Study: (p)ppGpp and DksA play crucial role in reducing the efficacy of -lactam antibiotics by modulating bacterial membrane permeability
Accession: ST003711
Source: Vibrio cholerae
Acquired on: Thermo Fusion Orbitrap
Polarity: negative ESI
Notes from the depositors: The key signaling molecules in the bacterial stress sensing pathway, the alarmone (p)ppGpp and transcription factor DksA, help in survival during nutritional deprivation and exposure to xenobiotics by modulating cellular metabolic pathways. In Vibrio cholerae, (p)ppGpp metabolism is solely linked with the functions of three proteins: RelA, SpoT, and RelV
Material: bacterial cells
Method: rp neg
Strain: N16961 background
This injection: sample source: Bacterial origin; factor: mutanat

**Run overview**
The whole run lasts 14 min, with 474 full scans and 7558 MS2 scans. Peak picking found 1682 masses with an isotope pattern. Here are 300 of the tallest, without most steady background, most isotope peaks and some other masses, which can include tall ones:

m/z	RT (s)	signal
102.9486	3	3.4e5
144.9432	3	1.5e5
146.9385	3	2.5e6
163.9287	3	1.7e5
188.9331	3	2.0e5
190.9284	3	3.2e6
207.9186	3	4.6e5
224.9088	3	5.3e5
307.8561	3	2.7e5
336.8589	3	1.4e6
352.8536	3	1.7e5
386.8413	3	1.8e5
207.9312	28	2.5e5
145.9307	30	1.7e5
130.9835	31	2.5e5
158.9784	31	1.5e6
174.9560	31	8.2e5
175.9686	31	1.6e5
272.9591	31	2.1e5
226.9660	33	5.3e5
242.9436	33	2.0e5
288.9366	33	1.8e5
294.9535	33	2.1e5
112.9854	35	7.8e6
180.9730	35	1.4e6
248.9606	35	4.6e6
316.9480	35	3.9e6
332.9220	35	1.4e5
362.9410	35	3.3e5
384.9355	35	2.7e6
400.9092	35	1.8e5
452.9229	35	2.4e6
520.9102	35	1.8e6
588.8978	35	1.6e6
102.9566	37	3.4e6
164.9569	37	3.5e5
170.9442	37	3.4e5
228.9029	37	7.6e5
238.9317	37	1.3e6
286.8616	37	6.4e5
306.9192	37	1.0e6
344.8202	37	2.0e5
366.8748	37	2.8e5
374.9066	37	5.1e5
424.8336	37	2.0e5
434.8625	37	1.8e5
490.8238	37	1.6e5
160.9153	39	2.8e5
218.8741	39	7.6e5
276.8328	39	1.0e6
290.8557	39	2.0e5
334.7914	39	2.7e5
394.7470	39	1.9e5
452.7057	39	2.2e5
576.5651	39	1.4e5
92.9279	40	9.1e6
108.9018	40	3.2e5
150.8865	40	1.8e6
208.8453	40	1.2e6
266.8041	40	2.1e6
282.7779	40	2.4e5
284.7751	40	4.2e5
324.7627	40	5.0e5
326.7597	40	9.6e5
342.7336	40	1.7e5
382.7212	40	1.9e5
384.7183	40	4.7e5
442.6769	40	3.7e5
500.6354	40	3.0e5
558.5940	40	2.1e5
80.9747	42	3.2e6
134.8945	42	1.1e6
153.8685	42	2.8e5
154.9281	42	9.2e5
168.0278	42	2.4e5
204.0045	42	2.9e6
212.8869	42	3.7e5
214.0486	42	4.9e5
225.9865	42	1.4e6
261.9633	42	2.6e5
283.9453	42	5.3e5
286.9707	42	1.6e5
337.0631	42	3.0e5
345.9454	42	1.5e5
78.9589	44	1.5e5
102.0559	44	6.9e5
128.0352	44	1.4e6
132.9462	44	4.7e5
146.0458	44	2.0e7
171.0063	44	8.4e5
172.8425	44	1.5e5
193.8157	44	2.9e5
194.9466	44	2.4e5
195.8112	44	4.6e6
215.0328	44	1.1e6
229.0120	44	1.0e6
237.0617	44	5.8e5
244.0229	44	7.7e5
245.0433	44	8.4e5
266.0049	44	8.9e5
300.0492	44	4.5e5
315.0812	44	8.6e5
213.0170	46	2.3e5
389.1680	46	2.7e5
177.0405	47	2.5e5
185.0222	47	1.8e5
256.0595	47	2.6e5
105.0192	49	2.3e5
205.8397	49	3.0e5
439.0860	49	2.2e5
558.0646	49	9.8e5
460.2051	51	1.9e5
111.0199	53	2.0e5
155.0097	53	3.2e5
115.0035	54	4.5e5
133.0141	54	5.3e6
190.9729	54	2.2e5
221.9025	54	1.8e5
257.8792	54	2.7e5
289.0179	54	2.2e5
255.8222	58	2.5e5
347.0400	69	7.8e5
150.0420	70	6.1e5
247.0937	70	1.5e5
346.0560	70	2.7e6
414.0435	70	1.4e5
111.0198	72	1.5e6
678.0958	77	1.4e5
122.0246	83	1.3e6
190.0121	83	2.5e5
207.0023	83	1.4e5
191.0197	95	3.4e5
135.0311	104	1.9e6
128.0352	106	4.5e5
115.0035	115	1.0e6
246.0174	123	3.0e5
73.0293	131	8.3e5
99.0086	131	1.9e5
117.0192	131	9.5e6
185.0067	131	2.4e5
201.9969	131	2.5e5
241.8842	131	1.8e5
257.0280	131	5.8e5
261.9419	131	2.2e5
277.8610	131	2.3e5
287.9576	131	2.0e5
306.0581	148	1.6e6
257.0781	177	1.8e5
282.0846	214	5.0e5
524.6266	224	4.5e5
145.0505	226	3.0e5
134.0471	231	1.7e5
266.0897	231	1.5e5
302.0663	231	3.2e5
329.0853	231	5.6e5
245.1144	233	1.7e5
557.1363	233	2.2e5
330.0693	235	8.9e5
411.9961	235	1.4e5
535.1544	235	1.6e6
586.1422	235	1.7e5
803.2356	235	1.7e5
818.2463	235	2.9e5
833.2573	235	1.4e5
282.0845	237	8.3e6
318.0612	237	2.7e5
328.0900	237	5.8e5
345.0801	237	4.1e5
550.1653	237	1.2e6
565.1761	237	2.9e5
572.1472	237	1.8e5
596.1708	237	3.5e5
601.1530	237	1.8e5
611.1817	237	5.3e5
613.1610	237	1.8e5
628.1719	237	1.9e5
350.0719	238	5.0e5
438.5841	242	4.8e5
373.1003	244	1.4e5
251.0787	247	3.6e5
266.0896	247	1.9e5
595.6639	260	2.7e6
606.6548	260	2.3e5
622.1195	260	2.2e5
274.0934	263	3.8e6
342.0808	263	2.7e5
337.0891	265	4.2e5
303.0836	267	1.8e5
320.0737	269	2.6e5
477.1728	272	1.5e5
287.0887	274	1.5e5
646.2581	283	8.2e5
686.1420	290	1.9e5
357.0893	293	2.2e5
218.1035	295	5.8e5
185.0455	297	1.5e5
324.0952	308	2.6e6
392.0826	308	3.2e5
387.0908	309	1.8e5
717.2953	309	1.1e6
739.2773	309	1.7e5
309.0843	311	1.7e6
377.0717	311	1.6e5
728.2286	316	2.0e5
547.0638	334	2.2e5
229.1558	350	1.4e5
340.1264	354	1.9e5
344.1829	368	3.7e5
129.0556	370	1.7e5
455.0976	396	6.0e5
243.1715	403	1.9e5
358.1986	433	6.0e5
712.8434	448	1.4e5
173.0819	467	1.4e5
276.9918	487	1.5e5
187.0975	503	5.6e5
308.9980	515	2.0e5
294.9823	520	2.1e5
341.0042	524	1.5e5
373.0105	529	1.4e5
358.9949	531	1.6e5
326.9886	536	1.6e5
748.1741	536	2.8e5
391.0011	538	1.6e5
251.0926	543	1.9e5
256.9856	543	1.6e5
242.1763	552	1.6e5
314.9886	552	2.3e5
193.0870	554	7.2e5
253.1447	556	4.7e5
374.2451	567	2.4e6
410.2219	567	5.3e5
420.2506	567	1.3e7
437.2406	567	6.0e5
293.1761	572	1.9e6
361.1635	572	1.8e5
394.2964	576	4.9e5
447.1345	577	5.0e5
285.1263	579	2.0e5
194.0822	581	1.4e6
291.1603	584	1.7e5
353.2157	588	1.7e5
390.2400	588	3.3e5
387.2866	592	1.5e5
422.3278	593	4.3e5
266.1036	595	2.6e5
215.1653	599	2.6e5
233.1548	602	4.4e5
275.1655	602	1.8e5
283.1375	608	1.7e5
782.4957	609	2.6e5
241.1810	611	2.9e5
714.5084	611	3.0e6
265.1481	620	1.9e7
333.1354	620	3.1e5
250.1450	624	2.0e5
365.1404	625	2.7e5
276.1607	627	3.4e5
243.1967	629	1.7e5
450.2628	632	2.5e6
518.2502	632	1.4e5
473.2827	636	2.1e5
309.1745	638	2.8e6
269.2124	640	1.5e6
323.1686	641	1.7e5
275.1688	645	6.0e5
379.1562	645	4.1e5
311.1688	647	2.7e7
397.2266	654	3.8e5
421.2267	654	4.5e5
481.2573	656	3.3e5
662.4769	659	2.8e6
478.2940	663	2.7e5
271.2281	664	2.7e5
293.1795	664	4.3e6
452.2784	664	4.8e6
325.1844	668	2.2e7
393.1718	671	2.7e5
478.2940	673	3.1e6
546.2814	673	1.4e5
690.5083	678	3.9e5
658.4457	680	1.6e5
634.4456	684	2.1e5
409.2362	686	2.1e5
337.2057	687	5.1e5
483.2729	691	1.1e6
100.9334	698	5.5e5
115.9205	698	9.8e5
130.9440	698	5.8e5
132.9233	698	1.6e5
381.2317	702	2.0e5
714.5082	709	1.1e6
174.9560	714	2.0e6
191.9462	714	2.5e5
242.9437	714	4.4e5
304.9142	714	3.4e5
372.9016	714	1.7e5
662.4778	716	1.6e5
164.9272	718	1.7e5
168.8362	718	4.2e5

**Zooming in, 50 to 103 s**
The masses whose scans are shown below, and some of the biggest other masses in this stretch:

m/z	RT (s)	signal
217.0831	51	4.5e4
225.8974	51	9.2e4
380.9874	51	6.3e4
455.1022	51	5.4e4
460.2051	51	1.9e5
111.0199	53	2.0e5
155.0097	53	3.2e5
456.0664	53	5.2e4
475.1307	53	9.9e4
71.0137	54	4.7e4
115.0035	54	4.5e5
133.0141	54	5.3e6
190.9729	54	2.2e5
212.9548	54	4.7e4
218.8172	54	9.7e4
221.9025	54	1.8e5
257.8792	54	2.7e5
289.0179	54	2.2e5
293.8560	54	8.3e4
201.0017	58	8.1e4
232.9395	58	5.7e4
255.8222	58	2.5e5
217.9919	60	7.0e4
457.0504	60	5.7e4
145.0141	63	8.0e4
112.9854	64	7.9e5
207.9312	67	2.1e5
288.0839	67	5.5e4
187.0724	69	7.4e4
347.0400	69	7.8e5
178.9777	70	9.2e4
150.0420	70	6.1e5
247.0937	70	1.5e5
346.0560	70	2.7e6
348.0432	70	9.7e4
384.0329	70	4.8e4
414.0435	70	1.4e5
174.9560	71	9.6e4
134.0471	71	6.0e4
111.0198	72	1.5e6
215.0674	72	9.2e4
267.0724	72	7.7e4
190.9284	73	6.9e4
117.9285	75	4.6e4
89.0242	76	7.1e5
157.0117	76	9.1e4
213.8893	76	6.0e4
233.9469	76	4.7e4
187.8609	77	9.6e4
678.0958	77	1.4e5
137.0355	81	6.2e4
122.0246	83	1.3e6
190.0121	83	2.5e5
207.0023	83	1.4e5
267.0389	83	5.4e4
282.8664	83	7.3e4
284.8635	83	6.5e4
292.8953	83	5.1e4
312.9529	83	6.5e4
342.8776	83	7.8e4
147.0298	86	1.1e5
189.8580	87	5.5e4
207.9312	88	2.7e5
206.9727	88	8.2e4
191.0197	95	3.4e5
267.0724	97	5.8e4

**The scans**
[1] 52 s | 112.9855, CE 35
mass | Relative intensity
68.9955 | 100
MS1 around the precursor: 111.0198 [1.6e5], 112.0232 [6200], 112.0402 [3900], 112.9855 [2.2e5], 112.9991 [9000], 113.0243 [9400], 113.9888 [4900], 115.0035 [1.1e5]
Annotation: [M-H]- of C2HF3O2; best candidate, uncertain: Trifluoroacetic acid, O=C(O)C(F)(F)F. A better scan would help confirm this.
Structure candidates for C2HF3O2 [M-H]-, most likely first:
- Trifluoroacetic acid, O=C(O)C(F)(F)F (0.64)
- 2,2-difluoro-2-hydroxyacetyl fluoride, O=C(F)C(O)(F)F (0.06)
- 3,3,4-trifluorodioxetane, FC1OOC1(F)F (0.03)
- none of these (0.27)
Assigned peaks:
- 68.9955 CF3- (loss of CO2)

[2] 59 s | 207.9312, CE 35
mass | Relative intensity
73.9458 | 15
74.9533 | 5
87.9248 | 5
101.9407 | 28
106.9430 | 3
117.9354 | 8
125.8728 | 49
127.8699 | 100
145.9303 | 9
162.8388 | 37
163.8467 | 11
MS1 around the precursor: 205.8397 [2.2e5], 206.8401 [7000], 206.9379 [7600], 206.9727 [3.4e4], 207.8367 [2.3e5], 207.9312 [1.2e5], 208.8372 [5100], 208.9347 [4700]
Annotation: Reads as inorganic or metal-containing ion. The spectrum may be mixed.

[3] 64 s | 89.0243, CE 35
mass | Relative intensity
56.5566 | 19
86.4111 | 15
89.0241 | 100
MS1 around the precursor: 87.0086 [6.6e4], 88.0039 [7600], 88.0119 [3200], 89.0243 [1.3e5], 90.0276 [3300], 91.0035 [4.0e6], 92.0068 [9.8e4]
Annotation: Tentative composition C3H5O3-. A better scan would help confirm this.

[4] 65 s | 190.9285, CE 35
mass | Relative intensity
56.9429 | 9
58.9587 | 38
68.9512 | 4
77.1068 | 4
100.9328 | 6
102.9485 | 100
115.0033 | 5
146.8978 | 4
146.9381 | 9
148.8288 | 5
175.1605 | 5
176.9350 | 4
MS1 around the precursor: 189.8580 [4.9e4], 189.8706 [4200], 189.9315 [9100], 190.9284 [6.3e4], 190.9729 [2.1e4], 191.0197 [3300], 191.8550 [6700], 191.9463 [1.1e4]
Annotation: Reads as inorganic or metal-containing ion.

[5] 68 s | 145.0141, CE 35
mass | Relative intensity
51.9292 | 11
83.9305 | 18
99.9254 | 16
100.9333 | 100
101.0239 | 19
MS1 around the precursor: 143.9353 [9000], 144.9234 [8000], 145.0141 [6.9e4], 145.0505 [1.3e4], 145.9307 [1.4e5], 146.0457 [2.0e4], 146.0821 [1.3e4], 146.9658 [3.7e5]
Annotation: The ion is C5H5O5-. Some main peaks are unassigned, so the spectrum may be mixed.

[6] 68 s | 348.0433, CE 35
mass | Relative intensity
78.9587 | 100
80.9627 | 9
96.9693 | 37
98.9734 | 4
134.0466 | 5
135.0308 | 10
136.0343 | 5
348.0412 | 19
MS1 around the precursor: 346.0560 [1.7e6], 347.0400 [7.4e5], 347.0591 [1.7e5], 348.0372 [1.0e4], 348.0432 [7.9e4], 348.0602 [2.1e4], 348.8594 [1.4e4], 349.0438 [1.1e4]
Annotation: Likely Inosine-5'-monophosphate, O=c1nc[nH]c2c1ncn2C1OC(COP(=O)(O)O)C(O)C1O (C10H13N4O8P, [M-H]-). What was isolated is the M+1 isotope of that ion.

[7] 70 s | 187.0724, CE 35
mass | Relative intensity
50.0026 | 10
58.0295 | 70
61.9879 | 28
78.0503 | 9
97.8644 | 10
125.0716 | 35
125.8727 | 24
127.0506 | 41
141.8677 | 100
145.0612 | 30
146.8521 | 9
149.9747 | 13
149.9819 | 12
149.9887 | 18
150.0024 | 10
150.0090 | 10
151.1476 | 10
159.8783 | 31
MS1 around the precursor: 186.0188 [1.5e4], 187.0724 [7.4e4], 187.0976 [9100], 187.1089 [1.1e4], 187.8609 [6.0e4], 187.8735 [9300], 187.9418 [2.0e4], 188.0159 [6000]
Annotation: The ion is C7H11N2O4-. Class: Carboxylic acids and derivatives.
Assigned peaks:
- 145.0612 C5H9N2O3- (loss of C2H2O)
- 127.0506 C5H7N2O2- (loss of C2H4O2)
- 125.0716 C6H9N2O- (loss of CH2O3)
- 58.0295 C2H4NO-
- 50.0026 C3N-

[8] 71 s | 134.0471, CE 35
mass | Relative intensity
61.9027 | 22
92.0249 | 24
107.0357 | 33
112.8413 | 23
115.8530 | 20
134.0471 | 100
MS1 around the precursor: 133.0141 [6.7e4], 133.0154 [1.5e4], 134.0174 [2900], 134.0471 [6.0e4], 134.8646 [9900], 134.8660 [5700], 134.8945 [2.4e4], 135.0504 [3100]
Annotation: Tentatively Adenine, Nc1nc[nH]c2ncnc1-2 or a related isomer (C5H5N5, [M-H]-).

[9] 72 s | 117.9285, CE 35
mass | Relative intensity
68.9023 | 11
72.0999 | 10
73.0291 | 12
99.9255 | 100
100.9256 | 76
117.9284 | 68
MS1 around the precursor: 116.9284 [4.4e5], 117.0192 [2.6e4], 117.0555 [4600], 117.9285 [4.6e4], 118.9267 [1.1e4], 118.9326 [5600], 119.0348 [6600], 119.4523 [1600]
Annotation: Reads as inorganic or metal-containing ion.

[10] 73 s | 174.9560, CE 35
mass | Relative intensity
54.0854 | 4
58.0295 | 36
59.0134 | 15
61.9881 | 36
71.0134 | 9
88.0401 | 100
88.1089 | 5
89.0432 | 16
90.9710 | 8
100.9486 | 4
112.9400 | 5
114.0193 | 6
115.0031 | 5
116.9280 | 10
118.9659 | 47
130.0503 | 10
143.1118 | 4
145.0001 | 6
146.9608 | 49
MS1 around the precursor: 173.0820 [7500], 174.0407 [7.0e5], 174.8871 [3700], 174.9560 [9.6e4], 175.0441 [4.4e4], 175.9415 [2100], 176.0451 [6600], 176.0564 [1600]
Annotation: Reads as inorganic or metal-containing ion.

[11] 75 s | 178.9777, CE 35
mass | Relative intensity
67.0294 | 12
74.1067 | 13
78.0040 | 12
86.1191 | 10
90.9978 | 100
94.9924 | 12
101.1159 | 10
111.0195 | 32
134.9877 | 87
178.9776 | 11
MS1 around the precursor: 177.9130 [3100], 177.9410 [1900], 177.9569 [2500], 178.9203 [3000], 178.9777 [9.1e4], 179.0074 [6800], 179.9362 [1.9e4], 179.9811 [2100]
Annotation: Neutral losses: CO2 to 134.9877.

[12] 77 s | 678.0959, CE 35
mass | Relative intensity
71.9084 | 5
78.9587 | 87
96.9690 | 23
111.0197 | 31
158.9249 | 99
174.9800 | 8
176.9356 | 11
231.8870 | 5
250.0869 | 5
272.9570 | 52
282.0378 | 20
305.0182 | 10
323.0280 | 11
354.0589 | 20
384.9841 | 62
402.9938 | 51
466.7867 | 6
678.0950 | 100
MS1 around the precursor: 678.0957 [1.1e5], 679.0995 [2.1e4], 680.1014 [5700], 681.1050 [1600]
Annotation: Likely formula C20H31N3O19P2 ([M-H]-, ion C20H30N3O19P2-).
Structure candidates for C20H31N3O19P2 [M-H]-, most likely first:
- UDP-N-acetylmuramic acid, CC(=O)NC1C(OP(=O)(O)OP(=O)(O)OCC2OC(n3ccc(=O)[nH]c3=O)C(O)C2O)OC(CO)C(O)C1OC(C)C(=O)O (0.53)
- CC(=O)NC1C(OP(=O)(O)OP(=O)(O)OCC2OC(n3ccc(=O)[nH]c3=O)C(O)C2O)OC(CO)C(O)C1OC(=O)CCO (0.07)
- none of these (0.40)
Assigned peaks:
- 678.0950 C20H30N3O19P2- precursor
- 354.0589 C11H17NO10P-
- 323.0280 C9H12N2O9P-
- 282.0378 C8H13NO8P-
- 174.9800 C5H4O5P-
- 111.0197 C4H3N2O2-
- 96.9690 H2O4P-
- 78.9587 O3P-

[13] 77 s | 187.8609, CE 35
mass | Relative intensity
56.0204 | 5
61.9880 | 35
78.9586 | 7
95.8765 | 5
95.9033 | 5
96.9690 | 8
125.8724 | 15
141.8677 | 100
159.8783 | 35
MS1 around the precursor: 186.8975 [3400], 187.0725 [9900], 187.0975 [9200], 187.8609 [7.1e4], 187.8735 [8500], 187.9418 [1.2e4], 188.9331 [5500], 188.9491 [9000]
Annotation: Reads as inorganic or metal-containing ion.

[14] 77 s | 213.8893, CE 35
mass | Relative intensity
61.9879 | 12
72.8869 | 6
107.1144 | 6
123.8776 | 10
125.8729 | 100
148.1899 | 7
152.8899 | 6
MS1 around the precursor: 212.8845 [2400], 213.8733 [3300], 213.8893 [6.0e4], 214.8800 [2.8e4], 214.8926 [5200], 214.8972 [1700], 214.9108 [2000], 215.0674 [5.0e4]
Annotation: Reads as inorganic or metal-containing ion.

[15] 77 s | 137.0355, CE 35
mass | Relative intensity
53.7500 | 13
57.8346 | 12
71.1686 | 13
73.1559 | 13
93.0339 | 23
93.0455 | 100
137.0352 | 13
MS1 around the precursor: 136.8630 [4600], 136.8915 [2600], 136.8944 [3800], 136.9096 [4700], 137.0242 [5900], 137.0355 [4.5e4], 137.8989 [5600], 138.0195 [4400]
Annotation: Tentative composition C6H5N2O2-.
Assigned peaks:
- 137.0352 C6H5N2O2- precursor
- 93.0455 C5H5N2- (loss of CO2)

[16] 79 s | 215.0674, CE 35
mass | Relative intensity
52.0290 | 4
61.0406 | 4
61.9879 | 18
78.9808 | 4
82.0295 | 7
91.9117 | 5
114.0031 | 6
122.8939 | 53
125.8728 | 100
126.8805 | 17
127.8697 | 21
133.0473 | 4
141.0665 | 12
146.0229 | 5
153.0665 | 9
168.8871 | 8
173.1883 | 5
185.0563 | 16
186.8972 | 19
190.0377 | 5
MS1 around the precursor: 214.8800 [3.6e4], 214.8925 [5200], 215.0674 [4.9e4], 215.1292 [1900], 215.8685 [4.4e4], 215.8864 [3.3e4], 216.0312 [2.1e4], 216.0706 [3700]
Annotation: The ion is C8H11N2O5-. Some main peaks are unassigned, so the spectrum may be mixed.

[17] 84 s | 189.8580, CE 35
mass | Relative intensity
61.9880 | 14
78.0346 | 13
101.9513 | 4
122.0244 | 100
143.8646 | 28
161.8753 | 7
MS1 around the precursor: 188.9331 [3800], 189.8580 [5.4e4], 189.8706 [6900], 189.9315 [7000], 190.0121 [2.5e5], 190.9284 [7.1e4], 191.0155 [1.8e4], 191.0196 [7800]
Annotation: Reads as inorganic or metal-containing ion. A better scan would help confirm this. The spectrum may be mixed.

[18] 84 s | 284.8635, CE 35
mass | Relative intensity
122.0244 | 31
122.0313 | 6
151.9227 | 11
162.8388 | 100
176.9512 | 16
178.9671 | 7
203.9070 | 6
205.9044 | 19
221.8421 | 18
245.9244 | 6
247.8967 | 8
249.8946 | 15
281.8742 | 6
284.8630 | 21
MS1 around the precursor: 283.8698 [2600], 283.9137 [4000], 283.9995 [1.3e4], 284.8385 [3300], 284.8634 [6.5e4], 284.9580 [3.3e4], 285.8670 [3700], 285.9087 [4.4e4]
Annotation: Reads as inorganic or metal-containing ion.

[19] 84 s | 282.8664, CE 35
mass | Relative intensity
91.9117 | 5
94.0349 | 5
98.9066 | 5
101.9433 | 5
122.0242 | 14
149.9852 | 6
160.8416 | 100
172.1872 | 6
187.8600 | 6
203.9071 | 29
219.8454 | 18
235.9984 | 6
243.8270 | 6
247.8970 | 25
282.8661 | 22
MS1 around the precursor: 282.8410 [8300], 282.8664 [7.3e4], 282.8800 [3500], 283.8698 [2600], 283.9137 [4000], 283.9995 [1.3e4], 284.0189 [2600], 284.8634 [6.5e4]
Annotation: Reads as inorganic or metal-containing ion.

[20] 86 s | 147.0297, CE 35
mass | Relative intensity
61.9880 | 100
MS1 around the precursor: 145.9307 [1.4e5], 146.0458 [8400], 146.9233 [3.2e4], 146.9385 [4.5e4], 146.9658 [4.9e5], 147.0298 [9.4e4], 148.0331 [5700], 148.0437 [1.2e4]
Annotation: The ion is C5H7O5-. Some main peaks are unassigned, so the spectrum may be mixed. The spectrum may be mixed.

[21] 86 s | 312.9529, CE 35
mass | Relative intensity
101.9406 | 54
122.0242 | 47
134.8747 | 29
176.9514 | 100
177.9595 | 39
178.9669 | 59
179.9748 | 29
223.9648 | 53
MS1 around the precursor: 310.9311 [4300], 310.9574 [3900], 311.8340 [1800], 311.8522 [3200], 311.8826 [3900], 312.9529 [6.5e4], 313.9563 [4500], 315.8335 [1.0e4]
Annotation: Reads as inorganic or metal-containing ion.

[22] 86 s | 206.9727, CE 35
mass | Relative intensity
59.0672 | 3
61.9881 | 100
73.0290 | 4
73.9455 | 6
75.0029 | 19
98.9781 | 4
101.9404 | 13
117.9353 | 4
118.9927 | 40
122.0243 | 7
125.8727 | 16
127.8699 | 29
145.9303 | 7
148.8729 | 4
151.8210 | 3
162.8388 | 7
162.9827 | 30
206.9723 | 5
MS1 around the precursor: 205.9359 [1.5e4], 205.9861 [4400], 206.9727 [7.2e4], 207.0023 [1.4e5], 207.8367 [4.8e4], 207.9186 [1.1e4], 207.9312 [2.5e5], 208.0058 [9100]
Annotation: Reads as inorganic or metal-containing ion. A better scan would help confirm this. The spectrum may be mixed.

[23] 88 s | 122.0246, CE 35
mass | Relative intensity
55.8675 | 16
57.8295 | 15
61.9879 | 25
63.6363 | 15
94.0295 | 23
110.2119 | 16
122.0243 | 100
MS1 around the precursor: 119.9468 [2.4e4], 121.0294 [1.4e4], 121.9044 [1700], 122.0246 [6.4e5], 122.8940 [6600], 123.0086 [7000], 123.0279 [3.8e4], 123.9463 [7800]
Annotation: Tentative composition C6H4NO2-.

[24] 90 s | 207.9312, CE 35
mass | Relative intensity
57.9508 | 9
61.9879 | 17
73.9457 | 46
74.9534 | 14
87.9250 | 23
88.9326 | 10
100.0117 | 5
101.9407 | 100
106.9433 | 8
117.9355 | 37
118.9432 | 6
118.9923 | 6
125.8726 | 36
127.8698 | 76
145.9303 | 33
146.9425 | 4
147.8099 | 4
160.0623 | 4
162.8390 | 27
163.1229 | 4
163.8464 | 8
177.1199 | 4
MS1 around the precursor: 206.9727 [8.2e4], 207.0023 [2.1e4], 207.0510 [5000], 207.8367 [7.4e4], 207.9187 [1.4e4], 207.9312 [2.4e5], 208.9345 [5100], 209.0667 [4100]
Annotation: Reads as inorganic or metal-containing ion.

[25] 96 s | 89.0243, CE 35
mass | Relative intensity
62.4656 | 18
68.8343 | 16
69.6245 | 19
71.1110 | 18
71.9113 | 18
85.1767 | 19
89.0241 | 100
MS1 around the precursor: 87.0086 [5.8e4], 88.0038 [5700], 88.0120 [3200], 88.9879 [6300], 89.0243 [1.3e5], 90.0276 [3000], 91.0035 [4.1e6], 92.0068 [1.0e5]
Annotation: The ion is C3H5O3-. A better scan would help confirm this. Some main peaks are unassigned, so the spectrum may be mixed.

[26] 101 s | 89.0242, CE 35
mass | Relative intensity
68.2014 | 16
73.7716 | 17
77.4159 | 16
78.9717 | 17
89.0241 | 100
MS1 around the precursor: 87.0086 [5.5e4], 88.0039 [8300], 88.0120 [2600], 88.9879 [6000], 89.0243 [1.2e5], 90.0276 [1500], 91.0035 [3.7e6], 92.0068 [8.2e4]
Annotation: Tentative composition C3H5O3-. A better scan would help confirm this.

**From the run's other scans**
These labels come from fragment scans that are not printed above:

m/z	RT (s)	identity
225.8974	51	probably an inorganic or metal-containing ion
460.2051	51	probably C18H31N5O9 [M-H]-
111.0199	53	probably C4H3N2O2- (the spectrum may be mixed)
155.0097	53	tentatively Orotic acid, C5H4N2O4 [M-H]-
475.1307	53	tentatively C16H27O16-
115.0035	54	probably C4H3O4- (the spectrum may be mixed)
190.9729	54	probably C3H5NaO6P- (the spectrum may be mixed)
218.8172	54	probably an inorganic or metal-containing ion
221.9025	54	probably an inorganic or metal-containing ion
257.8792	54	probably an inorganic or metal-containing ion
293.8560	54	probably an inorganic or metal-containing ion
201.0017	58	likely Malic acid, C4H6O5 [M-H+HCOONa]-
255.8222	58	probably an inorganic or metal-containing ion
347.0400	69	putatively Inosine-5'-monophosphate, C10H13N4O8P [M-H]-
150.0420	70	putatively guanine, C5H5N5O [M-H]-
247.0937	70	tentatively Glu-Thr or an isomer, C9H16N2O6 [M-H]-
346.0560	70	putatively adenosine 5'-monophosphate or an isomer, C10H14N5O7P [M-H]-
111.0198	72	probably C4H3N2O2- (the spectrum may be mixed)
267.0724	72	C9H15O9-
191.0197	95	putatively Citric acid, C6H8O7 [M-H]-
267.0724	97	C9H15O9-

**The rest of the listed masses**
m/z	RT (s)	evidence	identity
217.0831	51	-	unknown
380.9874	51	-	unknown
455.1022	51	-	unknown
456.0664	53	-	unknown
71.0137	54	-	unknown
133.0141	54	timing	probably [M-H]- of the molecule that gives 201.0017 (likely Malic acid)
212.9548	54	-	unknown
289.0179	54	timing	probably [2M+Na-2H]- of the molecule that gives 201.0017 (likely Malic acid)
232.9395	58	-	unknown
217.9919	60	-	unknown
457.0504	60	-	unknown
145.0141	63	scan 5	probably C5H5O5- (the spectrum may be mixed)
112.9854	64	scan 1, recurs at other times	tentatively Trifluoroacetic acid, C2HF3O2 [M-H]-, usually a lab contaminant (perhaps background, or a peak's tail)
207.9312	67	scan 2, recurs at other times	probably an inorganic or metal-containing ion (perhaps background, or a peak's tail)
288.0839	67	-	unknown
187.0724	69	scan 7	C7H11N2O4-
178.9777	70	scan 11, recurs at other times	unknown (perhaps background, or a peak's tail)
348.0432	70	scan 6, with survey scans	probably an isotope peak of 347.0400
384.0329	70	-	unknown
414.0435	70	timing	probably [M-H+HCOONa]- of the molecule that gives 346.0560 (putatively adenosine 5'-monophosphate or an isomer)
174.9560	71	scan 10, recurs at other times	probably an inorganic or metal-containing ion (perhaps background, or a peak's tail)
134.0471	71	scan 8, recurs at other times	tentatively Adenine or an isomer, C5H5N5 [M-H]- (perhaps background, or a peak's tail)
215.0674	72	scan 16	probably C8H11N2O5- (the spectrum may be mixed)
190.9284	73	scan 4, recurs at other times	probably an inorganic or metal-containing ion (perhaps background, or a peak's tail)
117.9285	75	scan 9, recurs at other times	probably an inorganic or metal-containing ion (perhaps background, or a peak's tail)
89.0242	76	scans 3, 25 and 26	tentatively C3H5O3-
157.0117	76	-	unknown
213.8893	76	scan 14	probably an inorganic or metal-containing ion
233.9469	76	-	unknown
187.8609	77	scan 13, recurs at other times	probably an inorganic or metal-containing ion (perhaps background, or a peak's tail)
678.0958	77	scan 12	probably C20H31N3O19P2 [M-H]-
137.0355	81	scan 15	tentatively C6H5N2O2-
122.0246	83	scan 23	tentatively C6H4NO2-, which with 190.0121 and 267.0389 fits [M-H]- of C6H5NO2
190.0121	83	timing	probably [M-H+HCOONa]- of the molecule that gives 122.0246 (tentatively C6H5NO2)
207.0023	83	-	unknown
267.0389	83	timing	probably [2M+Na-2H]- of the molecule that gives 122.0246 (tentatively C6H5NO2)
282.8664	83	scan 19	probably an inorganic or metal-containing ion
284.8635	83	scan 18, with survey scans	probably an isotope peak of 282.8664
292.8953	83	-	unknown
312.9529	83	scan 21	probably an inorganic or metal-containing ion
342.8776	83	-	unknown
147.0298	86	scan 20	probably C5H7O5- (the spectrum may be mixed)
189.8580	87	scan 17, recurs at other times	probably an inorganic or metal-containing ion (perhaps background, or a peak's tail)
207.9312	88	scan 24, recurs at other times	probably an inorganic or metal-containing ion (perhaps background, or a peak's tail)
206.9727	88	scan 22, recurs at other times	probably an inorganic or metal-containing ion (perhaps background, or a peak's tail)

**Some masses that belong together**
- At 58 s, 3 masses probably come from one molecule, likely Malic acid (C4H6O5): 201.0017 [M-H+HCOONa]-, 133.0141 [M-H]- and 289.0179 [2M+Na-2H]-.
- At 70 s, 2 masses probably come from one molecule, putatively adenosine 5'-monophosphate or an isomer (C10H14N5O7P): 346.0560 [M-H]- and 414.0435 [M-H+HCOONa]-.
- At 83 s, 3 masses probably come from one molecule, C6H5NO2: 122.0246 [M-H]-, 190.0121 [M-H+HCOONa]- and 267.0389 [2M+Na-2H]-.